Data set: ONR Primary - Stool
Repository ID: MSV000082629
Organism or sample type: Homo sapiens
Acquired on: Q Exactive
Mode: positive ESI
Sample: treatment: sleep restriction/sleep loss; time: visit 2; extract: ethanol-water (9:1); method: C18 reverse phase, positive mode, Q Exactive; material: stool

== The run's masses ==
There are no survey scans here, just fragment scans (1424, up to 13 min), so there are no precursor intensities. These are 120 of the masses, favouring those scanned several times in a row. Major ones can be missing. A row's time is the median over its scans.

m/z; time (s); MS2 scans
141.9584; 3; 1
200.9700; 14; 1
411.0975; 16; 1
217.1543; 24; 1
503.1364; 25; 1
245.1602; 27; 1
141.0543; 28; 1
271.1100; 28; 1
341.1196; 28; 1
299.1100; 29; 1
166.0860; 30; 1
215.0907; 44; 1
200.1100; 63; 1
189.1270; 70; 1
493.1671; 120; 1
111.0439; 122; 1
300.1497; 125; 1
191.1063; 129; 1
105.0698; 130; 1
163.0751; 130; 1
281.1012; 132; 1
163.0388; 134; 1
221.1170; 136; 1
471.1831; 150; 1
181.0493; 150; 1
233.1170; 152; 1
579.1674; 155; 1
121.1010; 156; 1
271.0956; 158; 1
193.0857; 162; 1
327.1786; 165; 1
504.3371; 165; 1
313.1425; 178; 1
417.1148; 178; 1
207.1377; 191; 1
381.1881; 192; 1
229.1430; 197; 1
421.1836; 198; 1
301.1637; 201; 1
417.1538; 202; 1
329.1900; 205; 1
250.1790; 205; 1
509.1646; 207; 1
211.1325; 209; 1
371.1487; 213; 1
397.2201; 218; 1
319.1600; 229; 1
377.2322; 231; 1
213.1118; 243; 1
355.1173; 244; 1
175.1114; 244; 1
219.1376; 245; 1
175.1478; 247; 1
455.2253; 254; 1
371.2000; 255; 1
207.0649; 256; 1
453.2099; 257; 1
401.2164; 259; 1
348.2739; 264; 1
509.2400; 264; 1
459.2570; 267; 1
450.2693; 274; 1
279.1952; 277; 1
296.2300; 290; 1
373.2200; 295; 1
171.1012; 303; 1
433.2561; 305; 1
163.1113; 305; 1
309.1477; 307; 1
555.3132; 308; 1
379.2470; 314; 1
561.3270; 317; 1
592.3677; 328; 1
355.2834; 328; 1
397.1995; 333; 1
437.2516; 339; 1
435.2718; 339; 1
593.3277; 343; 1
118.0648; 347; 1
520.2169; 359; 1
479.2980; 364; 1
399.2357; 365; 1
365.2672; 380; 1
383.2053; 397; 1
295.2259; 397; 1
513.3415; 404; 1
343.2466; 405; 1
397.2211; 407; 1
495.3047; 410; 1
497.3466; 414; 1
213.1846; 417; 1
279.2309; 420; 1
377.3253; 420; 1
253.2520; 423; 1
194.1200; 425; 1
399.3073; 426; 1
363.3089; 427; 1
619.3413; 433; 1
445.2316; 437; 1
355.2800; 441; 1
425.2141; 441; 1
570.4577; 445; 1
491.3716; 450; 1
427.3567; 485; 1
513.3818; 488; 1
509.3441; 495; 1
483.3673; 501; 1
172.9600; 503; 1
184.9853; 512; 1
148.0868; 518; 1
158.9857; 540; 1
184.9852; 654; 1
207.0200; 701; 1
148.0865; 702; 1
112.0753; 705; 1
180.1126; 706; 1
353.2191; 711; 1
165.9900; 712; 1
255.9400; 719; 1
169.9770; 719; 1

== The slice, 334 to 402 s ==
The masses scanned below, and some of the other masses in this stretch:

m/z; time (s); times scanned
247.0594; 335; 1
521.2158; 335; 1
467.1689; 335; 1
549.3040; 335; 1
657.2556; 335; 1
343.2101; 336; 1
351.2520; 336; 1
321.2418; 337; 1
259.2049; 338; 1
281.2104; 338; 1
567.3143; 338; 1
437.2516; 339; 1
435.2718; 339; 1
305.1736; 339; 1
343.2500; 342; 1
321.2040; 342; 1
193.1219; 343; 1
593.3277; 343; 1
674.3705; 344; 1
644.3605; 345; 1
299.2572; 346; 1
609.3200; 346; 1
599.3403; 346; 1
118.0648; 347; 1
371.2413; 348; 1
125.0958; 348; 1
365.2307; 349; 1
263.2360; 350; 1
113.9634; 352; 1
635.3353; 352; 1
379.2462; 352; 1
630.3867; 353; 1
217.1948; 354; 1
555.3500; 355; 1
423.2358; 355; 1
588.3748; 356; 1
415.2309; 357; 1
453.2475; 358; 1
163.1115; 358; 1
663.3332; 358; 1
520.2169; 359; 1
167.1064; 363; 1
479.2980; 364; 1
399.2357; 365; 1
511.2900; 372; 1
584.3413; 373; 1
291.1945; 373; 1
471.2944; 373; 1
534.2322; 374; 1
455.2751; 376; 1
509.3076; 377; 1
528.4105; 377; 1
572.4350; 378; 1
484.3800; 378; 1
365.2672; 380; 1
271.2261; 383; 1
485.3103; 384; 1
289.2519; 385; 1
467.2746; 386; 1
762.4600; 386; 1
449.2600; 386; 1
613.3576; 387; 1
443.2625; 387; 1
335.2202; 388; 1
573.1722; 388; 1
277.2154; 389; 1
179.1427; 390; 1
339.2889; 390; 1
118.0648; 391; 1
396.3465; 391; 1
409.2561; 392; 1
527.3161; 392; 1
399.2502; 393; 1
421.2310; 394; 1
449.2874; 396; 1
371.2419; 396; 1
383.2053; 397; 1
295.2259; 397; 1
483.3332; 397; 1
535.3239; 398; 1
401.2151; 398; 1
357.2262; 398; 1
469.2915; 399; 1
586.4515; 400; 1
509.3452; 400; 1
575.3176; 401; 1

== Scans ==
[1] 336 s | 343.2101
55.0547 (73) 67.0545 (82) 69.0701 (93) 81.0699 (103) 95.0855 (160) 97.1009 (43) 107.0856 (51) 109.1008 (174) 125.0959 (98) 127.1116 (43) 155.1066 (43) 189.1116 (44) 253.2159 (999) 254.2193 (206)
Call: Tentative composition C18H31O6+. This scan alone may not settle the call. Confidence 0.76.
Assigned peaks:
  55.0547 = C4H7+
  67.0545 = C5H7+
  69.0701 = C5H9+
  81.0699 = C6H9+
  95.0855 = C7H11+
  97.1009 = C7H13+
  107.0856 = C8H11+
  109.1008 = C8H13+
  125.0959 = C8H13O+
  127.1116 = C8H15O+
  155.1066 = C9H15O2+
  189.1116 = C9H17O4+
  253.2159 = C16H29O2+

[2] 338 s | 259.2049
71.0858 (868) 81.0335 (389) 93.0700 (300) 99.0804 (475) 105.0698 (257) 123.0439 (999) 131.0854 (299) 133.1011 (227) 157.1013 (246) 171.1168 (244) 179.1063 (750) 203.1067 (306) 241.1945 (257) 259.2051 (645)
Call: Composition C18H27O+; not identified further. Confidence 1.00.
Assigned peaks:
  71.0858 = C5H11+
  81.0335 = C5H5O+
  93.0700 = C7H9+
  99.0804 = C6H11O+
  105.0698 = C8H9+
  131.0854 = C10H11+
  133.1011 = C10H13+
  157.1013 = C12H13+
  171.1168 = C13H15+
  241.1945 = C18H25+
  259.2051 = C18H27O+ (precursor)

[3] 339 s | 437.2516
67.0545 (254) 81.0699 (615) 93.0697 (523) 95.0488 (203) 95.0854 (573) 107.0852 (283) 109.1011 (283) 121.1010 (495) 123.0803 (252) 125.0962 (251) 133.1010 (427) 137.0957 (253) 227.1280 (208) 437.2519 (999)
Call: Tentative formulas, best first: C24H37O7+ 0.51. Assuming C24H37O7+: peaks explained: 227.1280 C12H19O4+, 137.0957 C9H13O+, 133.1010 C10H13+, 125.0962 C8H13O+, 123.0803 C8H11O+, 121.1010 C9H13+, 109.1011 C8H13+, 107.0852 C8H11+, 95.0854 C7H11+, 95.0488 C6H7O+, 93.0697 C7H9+, 81.0699 C6H9+, 67.0545 C5H7+. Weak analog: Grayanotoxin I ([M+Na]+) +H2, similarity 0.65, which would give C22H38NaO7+.

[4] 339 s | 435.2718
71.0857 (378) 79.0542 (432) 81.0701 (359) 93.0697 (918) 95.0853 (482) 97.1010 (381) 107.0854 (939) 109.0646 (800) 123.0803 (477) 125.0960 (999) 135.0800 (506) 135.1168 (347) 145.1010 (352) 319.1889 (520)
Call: Small ions: 145.1010 C11H13+, 135.1168 C10H15+, 135.0800 C9H11O+, 125.0960 C8H13O+, 123.0803 C8H11O+, 109.0646 C7H9O+, 107.0854 C8H11+, 97.1010 C7H13+, 95.0853 C7H11+, 93.0697 C7H9+, 81.0701 C6H9+, 79.0542 C6H7+, 71.0857 C5H11+. Tentative formulas, best first: C25H39O6+ 0.28. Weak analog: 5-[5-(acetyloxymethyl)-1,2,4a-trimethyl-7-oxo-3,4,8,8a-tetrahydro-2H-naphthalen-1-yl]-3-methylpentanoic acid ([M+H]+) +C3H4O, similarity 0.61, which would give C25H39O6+.

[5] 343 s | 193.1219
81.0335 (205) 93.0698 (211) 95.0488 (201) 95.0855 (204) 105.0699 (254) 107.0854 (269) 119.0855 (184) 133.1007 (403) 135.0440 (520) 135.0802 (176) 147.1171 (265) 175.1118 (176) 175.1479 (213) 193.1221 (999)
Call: Tentatively Jasmonic acid, CCC=CCC1C(=O)CCC1CC(=O)O or a related isomer (C12H18O3, [M+H-H2O]+). Confidence 0.63.
Possible structures for C12H18O3 [M+H-H2O]+ (probability):
  Jasmonic acid, CCC=CCC1C(=O)CCC1CC(=O)O, p=0.19
  not listed, p=0.81
Assigned peaks:
  81.0335 = C5H5O+
  93.0698 = C7H9+
  95.0488 = C6H7O+
  95.0855 = C7H11+
  105.0699 = C8H9+
  107.0854 = C8H11+
  119.0855 = C9H11+
  133.1007 = C10H13+
  135.0440 = C8H7O2+
  135.0802 = C9H11O+
  147.1171 = C11H15+
  175.1118 = C12H15O+
  193.1221 = C12H17O2+ (precursor)

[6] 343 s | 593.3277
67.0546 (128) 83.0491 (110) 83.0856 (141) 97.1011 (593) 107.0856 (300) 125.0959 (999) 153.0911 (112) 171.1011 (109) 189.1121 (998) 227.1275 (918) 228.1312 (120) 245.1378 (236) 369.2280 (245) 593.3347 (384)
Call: Small ions: 153.0911 C9H13O2+, 125.0959 C8H13O+, 107.0856 C8H11+, 97.1011 C7H13+, 83.0856 C6H11+, 83.0491 C5H7O+, 67.0546 C5H7+. Tentative formulas, best first: C30H50NaO10+ 0.10.

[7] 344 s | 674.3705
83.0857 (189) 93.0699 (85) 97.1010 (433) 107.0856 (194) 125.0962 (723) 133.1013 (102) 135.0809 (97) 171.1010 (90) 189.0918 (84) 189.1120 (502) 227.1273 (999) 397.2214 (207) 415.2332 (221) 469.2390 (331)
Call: Small ions: 135.0809 C9H11O+, 133.1013 C10H13+, 125.0962 C8H13O+, 107.0856 C8H11+, 97.1010 C7H13+, 93.0699 C7H9+, 83.0857 C6H11+. Tentative formulas, best first: C31H57NNaO13+ 0.19.

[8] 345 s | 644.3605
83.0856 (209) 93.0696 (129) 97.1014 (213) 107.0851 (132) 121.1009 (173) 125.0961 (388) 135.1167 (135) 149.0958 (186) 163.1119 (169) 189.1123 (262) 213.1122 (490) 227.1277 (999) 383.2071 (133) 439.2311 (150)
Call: Small ions: 163.1119 C11H15O+, 149.0958 C10H13O+, 135.1167 C10H15+, 125.0961 C8H13O+, 121.1009 C9H13+, 107.0851 C8H11+, 97.1014 C7H13+, 93.0696 C7H9+, 83.0856 C6H11+. Tentative formulas, best first: C32H54NO12+ 0.14; C36H54NO7S+ 0.10.

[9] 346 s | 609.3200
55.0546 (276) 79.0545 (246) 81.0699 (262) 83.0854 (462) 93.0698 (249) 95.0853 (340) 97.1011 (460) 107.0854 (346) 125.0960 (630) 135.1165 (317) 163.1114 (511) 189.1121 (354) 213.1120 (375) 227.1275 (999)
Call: Tentative formulas, best first: C39H45O6+ 0.54. Top candidate: [M+H]+ of C39H44O6. Assuming C39H45O6+: fragment formulas: 227.1275 C12H19O4+, 213.1120 C11H17O4+, 189.1121 C9H17O4+, 163.1114 C11H15O+, 135.1165 C10H15+, 125.0960 C8H13O+, 107.0854 C8H11+, 97.1011 C7H13+, 95.0853 C7H11+, 93.0698 C7H9+, 83.0854 C6H11+, 81.0699 C6H9+, 79.0545 C6H7+, 55.0546 C4H7+.

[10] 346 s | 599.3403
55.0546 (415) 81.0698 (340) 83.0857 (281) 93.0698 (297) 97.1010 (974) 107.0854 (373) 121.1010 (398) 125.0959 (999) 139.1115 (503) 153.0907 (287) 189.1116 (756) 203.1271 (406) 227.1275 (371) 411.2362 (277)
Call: Tentative composition C31H51O11+. Confidence 0.61.
Assigned peaks:
  55.0546 = C4H7+
  81.0698 = C6H9+
  83.0857 = C6H11+
  93.0698 = C7H9+
  97.1010 = C7H13+
  107.0854 = C8H11+
  121.1010 = C9H13+
  125.0959 = C8H13O+
  139.1115 = C9H15O+
  153.0907 = C9H13O2+
  189.1116 = C9H17O4+
  203.1271 = C10H19O4+
  227.1275 = C12H19O4+
  411.2362 = C22H35O7+

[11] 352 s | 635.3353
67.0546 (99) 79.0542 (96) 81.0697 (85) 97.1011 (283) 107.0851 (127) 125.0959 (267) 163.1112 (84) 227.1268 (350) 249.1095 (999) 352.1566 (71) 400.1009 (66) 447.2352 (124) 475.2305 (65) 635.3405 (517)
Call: Small ions: 125.0959 C8H13O+, 107.0851 C8H11+, 97.1011 C7H13+, 81.0697 C6H9+, 79.0542 C6H7+, 67.0546 C5H7+.

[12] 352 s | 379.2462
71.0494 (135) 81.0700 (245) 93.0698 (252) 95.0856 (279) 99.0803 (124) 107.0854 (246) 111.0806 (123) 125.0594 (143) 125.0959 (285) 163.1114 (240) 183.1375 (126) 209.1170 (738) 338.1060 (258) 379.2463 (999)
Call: Tentative composition C22H35O5+. Another ion of the same compound would help confirm this. Confidence 0.86.
Assigned peaks:
  71.0494 = C4H7O+
  81.0700 = C6H9+
  93.0698 = C7H9+
  95.0856 = C7H11+
  99.0803 = C6H11O+
  107.0854 = C8H11+
  111.0806 = C7H11O+
  125.0594 = C7H9O2+
  125.0959 = C8H13O+
  163.1114 = C11H15O+
  183.1375 = C11H19O2+
  209.1170 = C12H17O3+
  379.2463 = C22H35O5+ (precursor)

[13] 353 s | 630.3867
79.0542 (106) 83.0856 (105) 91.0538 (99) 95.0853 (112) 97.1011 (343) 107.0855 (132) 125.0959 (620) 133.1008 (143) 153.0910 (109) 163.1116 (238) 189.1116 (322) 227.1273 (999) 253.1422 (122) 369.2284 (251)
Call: Likely formula C32H52O11 ([M+NH4]+, ion C32H56NO11+). Confidence 0.71.
Assigned peaks:
  79.0542 = C6H7+
  83.0856 = C6H11+
  91.0538 = C7H7+
  95.0853 = C7H11+
  97.1011 = C7H13+
  107.0855 = C8H11+
  125.0959 = C8H13O+
  133.1008 = C10H13+
  153.0910 = C9H13O2+
  163.1116 = C11H15O+
  189.1116 = C9H17O4+
  227.1273 = C12H19O4+

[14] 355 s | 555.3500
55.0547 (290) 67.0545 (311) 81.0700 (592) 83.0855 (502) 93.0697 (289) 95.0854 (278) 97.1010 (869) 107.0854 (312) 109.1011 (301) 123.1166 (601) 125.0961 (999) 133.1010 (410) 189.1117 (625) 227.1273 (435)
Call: Tentative composition C30H51O9+. Confidence 0.56.
Assigned peaks:
  55.0547 = C4H7+
  67.0545 = C5H7+
  81.0700 = C6H9+
  83.0855 = C6H11+
  93.0697 = C7H9+
  95.0854 = C7H11+
  97.1010 = C7H13+
  107.0854 = C8H11+
  109.1011 = C8H13+
  123.1166 = C9H15+
  125.0961 = C8H13O+
  133.1010 = C10H13+
  189.1117 = C9H17O4+
  227.1273 = C12H19O4+

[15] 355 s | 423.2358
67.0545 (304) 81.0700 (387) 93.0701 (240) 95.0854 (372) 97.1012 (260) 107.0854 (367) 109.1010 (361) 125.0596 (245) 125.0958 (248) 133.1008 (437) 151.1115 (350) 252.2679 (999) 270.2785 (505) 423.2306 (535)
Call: Small ions: 151.1115 C10H15O+, 133.1008 C10H13+, 125.0958 C8H13O+, 125.0596 C7H9O2+, 109.1010 C8H13+, 107.0854 C8H11+, 97.1012 C7H13+, 95.0854 C7H11+, 93.0701 C7H9+, 81.0700 C6H9+, 67.0545 C5H7+.

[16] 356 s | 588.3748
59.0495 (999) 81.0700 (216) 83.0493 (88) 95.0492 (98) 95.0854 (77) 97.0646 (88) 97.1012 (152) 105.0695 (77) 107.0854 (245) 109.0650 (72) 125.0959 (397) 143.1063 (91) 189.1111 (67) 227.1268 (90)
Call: Likely formula C30H50O10 ([M+NH4]+, ion C30H54NO10+). This scan alone may not settle the call. Confidence 0.79.
Assigned peaks:
  59.0495 = C3H7O+
  81.0700 = C6H9+
  83.0493 = C5H7O+
  95.0492 = C6H7O+
  95.0854 = C7H11+
  97.0646 = C6H9O+
  97.1012 = C7H13+
  105.0695 = C8H9+
  107.0854 = C8H11+
  109.0650 = C7H9O+
  125.0959 = C8H13O+
  143.1063 = C8H15O2+
  189.1111 = C9H17O4+
  227.1268 = C12H19O4+

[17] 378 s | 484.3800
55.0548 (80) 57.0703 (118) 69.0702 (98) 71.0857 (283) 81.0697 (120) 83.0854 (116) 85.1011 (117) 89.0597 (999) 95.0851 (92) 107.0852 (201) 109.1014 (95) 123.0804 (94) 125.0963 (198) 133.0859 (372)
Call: Small ions: 133.0859 C6H13O3+, 125.0963 C8H13O+, 123.0804 C8H11O+, 109.1014 C8H13+, 107.0852 C8H11+, 95.0851 C7H11+, 89.0597 C4H9O2+, 85.1011 C6H13+, 83.0854 C6H11+, 81.0697 C6H9+, 71.0857 C5H11+, 69.0702 C5H9+, 57.0703 C4H9+, 55.0548 C4H7+.

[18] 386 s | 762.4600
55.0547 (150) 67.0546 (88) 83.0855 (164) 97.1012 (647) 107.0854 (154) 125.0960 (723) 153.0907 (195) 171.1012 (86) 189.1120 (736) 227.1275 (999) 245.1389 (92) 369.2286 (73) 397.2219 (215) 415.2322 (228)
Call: Small ions: 171.1012 C9H15O3+, 125.0960 C8H13O+, 107.0854 C8H11+, 97.1012 C7H13+, 83.0855 C6H11+, 67.0546 C5H7+, 55.0547 C4H7+.

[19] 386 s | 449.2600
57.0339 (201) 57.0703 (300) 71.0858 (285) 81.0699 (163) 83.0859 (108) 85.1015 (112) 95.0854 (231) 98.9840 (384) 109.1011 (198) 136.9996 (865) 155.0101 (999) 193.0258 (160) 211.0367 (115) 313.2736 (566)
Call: Small ions: 109.1011 C8H13+, 95.0854 C7H11+, 85.1015 C6H13+, 83.0859 C6H11+, 81.0699 C6H9+, 71.0858 C5H11+, 57.0703 C4H9+, 57.0339 C3H5O+.

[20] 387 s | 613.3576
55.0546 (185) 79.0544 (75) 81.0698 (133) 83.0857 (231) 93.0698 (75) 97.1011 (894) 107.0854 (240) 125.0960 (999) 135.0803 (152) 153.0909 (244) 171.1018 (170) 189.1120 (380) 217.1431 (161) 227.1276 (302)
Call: Tentative composition C32H53O11+. Confidence 0.81.
Assigned peaks:
  55.0546 = C4H7+
  79.0544 = C6H7+
  81.0698 = C6H9+
  83.0857 = C6H11+
  93.0698 = C7H9+
  97.1011 = C7H13+
  107.0854 = C8H11+
  125.0960 = C8H13O+
  135.0803 = C9H11O+
  153.0909 = C9H13O2+
  171.1018 = C9H15O3+
  189.1120 = C9H17O4+
  217.1431 = C11H21O4+
  227.1276 = C12H19O4+

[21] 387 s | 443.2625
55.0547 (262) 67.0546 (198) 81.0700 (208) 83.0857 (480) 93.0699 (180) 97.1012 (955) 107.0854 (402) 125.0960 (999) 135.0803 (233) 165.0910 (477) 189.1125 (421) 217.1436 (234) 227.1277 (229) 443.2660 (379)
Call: Tentative composition C23H39O8+. Confidence 0.78.
Assigned peaks:
  55.0547 = C4H7+
  67.0546 = C5H7+
  81.0700 = C6H9+
  83.0857 = C6H11+
  93.0699 = C7H9+
  97.1012 = C7H13+
  107.0854 = C8H11+
  125.0960 = C8H13O+
  135.0803 = C9H11O+
  165.0910 = C10H13O2+
  189.1125 = C9H17O4+
  217.1436 = C11H21O4+
  227.1277 = C12H19O4+
  443.2660 = C23H39O8+ (precursor)

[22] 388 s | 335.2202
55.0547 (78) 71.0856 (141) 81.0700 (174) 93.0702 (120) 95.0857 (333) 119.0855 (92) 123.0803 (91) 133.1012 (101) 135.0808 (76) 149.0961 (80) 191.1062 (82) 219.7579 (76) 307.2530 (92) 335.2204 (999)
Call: Tentative composition C20H31O4+. Confidence 0.86.
Assigned peaks:
  55.0547 = C4H7+
  71.0856 = C5H11+
  81.0700 = C6H9+
  93.0702 = C7H9+
  95.0857 = C7H11+
  119.0855 = C9H11+
  123.0803 = C8H11O+
  133.1012 = C10H13+
  135.0808 = C9H11O+
  149.0961 = C10H13O+
  191.1062 = C12H15O2+
  335.2204 = C20H31O4+ (precursor)

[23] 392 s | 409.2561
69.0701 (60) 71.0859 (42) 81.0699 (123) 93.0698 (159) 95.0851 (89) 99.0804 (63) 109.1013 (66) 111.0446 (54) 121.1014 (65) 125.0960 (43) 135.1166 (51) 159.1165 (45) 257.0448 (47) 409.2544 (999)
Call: Small ions: 159.1165 C12H15+, 135.1166 C10H15+, 125.0960 C8H13O+, 121.1014 C9H13+, 111.0446 C6H7O2+, 109.1013 C8H13+, 99.0804 C6H11O+, 95.0851 C7H11+, 93.0698 C7H9+, 81.0699 C6H9+, 71.0859 C5H11+, 69.0701 C5H9+.

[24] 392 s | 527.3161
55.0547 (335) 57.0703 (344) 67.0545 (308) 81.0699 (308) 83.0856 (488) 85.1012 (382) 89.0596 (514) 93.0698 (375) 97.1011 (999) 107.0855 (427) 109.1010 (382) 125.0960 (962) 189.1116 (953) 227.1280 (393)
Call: Small ions: 125.0960 C8H13O+, 109.1010 C8H13+, 107.0855 C8H11+, 97.1011 C7H13+, 93.0698 C7H9+, 89.0596 C4H9O2+, 85.1012 C6H13+, 83.0856 C6H11+, 81.0699 C6H9+, 67.0545 C5H7+, 57.0703 C4H9+, 55.0547 C4H7+. Tentative formulas, best first: C23H47N2O11+ 0.32.

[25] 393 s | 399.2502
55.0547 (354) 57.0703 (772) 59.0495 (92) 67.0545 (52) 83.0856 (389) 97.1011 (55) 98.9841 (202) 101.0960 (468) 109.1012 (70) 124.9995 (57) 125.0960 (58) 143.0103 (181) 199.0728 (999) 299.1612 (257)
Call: C18H39O7P, seen as [M+H]+; assigned to Tri(butoxyethyl)phosphate, CCCCOCCOP(=O)(OCCOCCCC)OCCOCCCC. Confidence 0.97. Likely class: Organic phosphoric acids and derivatives.
Possible structures for C18H39O7P [M+H]+ (probability):
  Tri(butoxyethyl)phosphate, CCCCOCCOP(=O)(OCCOCCCC)OCCOCCCC, p=0.97
  not listed, p=0.03
Assigned peaks:
  55.0547 = C4H7+
  57.0703 = C4H9+ (piece *CCCC)
  59.0495 = C3H7O+
  67.0545 = C5H7+
  83.0856 = C6H11+
  97.1011 = C7H13+
  98.9841 = H4O4P+
  101.0960 = C6H13O+ (piece *CCOCCCC)
  109.1012 = C8H13+
  124.9995 = C2H6O4P+
  125.0960 = C8H13O+
  143.0103 = C2H8O5P+
  199.0728 = C6H16O5P+
  299.1612 = C12H28O6P+ (piece *OP(=O)(OCCOCCCC)OCCOCCCC)

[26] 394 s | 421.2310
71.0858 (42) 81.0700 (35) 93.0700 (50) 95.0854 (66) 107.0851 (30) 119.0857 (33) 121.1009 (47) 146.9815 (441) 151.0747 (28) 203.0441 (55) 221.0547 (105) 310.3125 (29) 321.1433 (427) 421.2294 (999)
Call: Appears at about the same time as scan 25, and the two masses fit one molecule, C18H39O7P, as [M+H]+ there and [M+Na]+ here. Without that clue: Tentative formulas, best first: C18H39NaO7P+ 0.69. Top candidate: [M+Na]+ of C18H39O7P. Assuming C18H39NaO7P+: assigned product ions: 321.1433 C12H27NaO6P+, 221.0547 C6H15NaO5P+, 203.0441 C6H13NaO4P+, 151.0747 C9H11O2+, 146.9815 C2H5NaO4P+, 121.1009 C9H13+, 119.0857 C9H11+, 107.0851 C8H11+, 95.0854 C7H11+, 93.0700 C7H9+, 81.0700 C6H9+, 71.0858 C5H11+. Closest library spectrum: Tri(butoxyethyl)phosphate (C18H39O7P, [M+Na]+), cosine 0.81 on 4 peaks; too weak to name it.

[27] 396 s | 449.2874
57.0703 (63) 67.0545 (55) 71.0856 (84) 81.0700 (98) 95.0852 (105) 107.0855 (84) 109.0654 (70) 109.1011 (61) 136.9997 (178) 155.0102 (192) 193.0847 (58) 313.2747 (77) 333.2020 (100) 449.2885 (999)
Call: Small ions: 109.1011 C8H13+, 107.0855 C8H11+, 95.0852 C7H11+, 81.0700 C6H9+, 71.0856 C5H11+, 67.0545 C5H7+, 57.0703 C4H9+.

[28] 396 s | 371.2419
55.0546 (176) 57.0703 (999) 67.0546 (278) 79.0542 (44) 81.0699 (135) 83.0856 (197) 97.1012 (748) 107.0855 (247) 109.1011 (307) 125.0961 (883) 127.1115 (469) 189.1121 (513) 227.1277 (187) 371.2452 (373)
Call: Tentative composition C20H35O6+. Confidence 0.88.
Assigned peaks:
  55.0546 = C4H7+
  57.0703 = C4H9+
  67.0546 = C5H7+
  79.0542 = C6H7+
  81.0699 = C6H9+
  83.0856 = C6H11+
  97.1012 = C7H13+
  107.0855 = C8H11+
  109.1011 = C8H13+
  125.0961 = C8H13O+
  127.1115 = C8H15O+
  189.1121 = C9H17O4+
  227.1277 = C12H19O4+
  371.2452 = C20H35O6+ (precursor)

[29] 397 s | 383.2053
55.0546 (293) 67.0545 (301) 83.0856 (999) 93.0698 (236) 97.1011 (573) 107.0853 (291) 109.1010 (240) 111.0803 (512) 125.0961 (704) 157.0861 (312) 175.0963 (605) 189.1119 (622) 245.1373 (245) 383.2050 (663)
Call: Tentative composition C20H31O7+. Another ion of the same compound would help confirm this. Confidence 0.77.
Assigned peaks:
  55.0546 = C4H7+
  67.0545 = C5H7+
  83.0856 = C6H11+
  93.0698 = C7H9+
  97.1011 = C7H13+
  107.0853 = C8H11+
  109.1010 = C8H13+
  111.0803 = C7H11O+
  125.0961 = C8H13O+
  157.0861 = C8H13O3+
  175.0963 = C8H15O4+
  189.1119 = C9H17O4+
  245.1373 = C12H21O5+
  383.2050 = C20H31O7+ (precursor)

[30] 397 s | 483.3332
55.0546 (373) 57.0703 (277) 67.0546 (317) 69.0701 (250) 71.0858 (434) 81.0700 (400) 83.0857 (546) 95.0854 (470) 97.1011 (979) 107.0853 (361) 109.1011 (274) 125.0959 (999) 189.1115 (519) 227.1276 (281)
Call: Small ions: 125.0959 C8H13O+, 109.1011 C8H13+, 107.0853 C8H11+, 97.1011 C7H13+, 95.0854 C7H11+, 83.0857 C6H11+, 81.0700 C6H9+, 71.0858 C5H11+, 69.0701 C5H9+, 67.0546 C5H7+, 57.0703 C4H9+, 55.0546 C4H7+.

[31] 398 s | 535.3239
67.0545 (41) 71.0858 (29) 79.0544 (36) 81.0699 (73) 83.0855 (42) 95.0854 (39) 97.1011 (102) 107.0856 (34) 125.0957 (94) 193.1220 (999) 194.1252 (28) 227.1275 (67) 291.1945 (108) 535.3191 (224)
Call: Small ions: 125.0957 C8H13O+, 97.1011 C7H13+, 81.0699 C6H9+.

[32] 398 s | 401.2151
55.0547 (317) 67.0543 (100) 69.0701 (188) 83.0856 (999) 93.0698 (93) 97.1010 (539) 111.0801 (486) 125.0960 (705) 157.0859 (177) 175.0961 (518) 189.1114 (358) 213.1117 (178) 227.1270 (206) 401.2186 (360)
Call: Tentative composition C20H33O8+. Confidence 0.70.
Assigned peaks:
  55.0547 = C4H7+
  67.0543 = C5H7+
  69.0701 = C5H9+
  83.0856 = C6H11+
  93.0698 = C7H9+
  97.1010 = C7H13+
  111.0801 = C7H11O+
  125.0960 = C8H13O+
  157.0859 = C8H13O3+
  175.0961 = C8H15O4+
  189.1114 = C9H17O4+
  213.1117 = C11H17O4+
  227.1270 = C12H19O4+
  401.2186 = C20H33O8+ (precursor)

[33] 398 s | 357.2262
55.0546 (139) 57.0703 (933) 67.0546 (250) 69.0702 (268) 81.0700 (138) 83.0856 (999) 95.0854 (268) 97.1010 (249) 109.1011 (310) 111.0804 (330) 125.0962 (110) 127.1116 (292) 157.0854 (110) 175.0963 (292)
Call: Tentative composition C19H33O6+. Confidence 0.69.
Assigned peaks:
  55.0546 = C4H7+
  57.0703 = C4H9+
  67.0546 = C5H7+
  69.0702 = C5H9+
  81.0700 = C6H9+
  83.0856 = C6H11+
  95.0854 = C7H11+
  97.1010 = C7H13+
  109.1011 = C8H13+
  111.0804 = C7H11O+
  125.0962 = C8H13O+
  127.1116 = C8H15O+
  157.0854 = C8H13O3+
  175.0963 = C8H15O4+

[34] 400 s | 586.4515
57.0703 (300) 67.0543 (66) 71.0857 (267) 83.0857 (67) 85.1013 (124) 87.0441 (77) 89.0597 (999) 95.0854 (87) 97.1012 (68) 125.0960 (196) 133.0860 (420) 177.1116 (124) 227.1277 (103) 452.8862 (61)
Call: Tentatively CCCCCCCCCCCOCCOCCOCCOCCOCCOCCOCCOCCOCCO or a related isomer (C29H60O10, [M+NH4]+). Confidence 0.57.
Assigned peaks:
  57.0703 = C4H9+
  67.0543 = C5H7+
  71.0857 = C5H11+
  83.0857 = C6H11+
  85.1013 = C6H13+
  87.0441 = C4H7O2+
  89.0597 = C4H9O2+
  95.0854 = C7H11+
  97.1012 = C7H13+
  125.0960 = C8H13O+
  133.0860 = C6H13O3+
  177.1116 = C8H17O4+
  227.1277 = C12H19O4+

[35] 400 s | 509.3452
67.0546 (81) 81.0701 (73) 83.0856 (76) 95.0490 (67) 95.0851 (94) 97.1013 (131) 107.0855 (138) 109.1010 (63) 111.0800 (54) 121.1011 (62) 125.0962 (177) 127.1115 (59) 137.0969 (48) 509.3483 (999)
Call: Tentative formulas, best first: C29H49O7+ 0.50. Assuming C29H49O7+: peaks explained: 137.0969 C9H13O+, 127.1115 C8H15O+, 125.0962 C8H13O+, 121.1011 C9H13+, 111.0800 C7H11O+, 109.1010 C8H13+, 107.0855 C8H11+, 97.1013 C7H13+, 95.0851 C7H11+, 95.0490 C6H7O+, 83.0856 C6H11+, 81.0701 C6H9+, 67.0546 C5H7+.

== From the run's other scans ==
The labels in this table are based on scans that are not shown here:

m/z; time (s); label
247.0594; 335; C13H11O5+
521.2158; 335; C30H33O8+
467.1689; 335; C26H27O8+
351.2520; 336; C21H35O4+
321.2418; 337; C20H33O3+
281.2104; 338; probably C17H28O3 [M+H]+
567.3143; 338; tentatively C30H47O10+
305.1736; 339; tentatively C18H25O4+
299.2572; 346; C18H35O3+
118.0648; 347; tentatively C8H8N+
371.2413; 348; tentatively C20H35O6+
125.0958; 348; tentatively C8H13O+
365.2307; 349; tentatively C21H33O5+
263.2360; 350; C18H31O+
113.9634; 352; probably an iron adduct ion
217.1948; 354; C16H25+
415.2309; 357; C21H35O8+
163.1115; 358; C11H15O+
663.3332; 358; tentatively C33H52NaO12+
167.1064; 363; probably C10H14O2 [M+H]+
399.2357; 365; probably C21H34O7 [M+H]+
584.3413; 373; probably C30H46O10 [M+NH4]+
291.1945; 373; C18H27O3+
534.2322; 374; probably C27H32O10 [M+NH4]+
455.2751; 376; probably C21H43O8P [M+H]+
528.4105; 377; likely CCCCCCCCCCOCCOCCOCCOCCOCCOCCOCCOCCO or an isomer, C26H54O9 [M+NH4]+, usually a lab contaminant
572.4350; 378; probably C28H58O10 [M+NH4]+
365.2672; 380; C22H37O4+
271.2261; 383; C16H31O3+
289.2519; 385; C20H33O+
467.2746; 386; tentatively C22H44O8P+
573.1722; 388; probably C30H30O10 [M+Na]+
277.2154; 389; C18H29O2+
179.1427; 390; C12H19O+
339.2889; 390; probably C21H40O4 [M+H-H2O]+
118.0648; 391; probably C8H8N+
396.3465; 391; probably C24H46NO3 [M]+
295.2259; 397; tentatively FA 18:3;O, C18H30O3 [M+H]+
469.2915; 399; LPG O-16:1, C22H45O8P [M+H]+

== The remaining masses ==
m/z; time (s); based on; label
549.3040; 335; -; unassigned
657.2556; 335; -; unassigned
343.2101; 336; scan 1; tentatively C18H31O6+
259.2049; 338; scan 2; C18H27O+
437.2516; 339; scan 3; unassigned
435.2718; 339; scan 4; unassigned
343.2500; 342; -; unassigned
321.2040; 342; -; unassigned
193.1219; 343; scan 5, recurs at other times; tentatively Jasmonic acid or an isomer, C12H18O3 [M+H-H2O]+ (perhaps background, or a peak's tail)
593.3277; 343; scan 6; unassigned
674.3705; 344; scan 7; unassigned
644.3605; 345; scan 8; unassigned
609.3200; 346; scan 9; unassigned
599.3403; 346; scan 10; tentatively C31H51O11+
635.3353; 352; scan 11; unassigned
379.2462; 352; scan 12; tentatively C22H35O5+
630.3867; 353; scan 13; probably C32H52O11 [M+NH4]+
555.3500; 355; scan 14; tentatively C30H51O9+
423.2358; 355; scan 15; unassigned
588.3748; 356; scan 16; probably C30H50O10 [M+NH4]+
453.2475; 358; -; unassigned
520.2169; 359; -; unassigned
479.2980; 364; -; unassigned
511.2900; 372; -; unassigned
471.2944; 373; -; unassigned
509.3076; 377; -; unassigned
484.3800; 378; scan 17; unassigned
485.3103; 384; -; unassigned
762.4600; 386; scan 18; unassigned
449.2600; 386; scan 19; unassigned
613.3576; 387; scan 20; tentatively C32H53O11+
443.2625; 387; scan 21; tentatively C23H39O8+
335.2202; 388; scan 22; tentatively C20H31O4+
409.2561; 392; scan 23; unassigned
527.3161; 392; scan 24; unassigned
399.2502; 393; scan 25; Tri(butoxyethyl)phosphate, C18H39O7P [M+H]+, usually a lab contaminant
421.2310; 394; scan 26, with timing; probably [M+Na]+ of the molecule that gives 399.2502 (Tri(butoxyethyl)phosphate), usually a lab contaminant
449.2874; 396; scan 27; unassigned
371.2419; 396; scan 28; tentatively C20H35O6+
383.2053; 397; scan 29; tentatively C20H31O7+
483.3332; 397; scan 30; unassigned
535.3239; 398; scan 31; unassigned
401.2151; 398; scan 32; tentatively C20H33O8+
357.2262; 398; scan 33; tentatively C19H33O6+
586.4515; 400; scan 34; tentatively CCCCCCCCCCCOCCOCCOCCOCCOCCOCCOCCOCCOCCO or an isomer, C29H60O10 [M+NH4]+, usually a lab contaminant
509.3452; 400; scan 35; unassigned
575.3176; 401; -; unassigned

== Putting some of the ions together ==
- At 393 s, 2 masses probably come from one molecule, Tri(butoxyethyl)phosphate (C18H39O7P), usually a lab contaminant: 399.2502 [M+H]+ and 421.2310 [M+Na]+.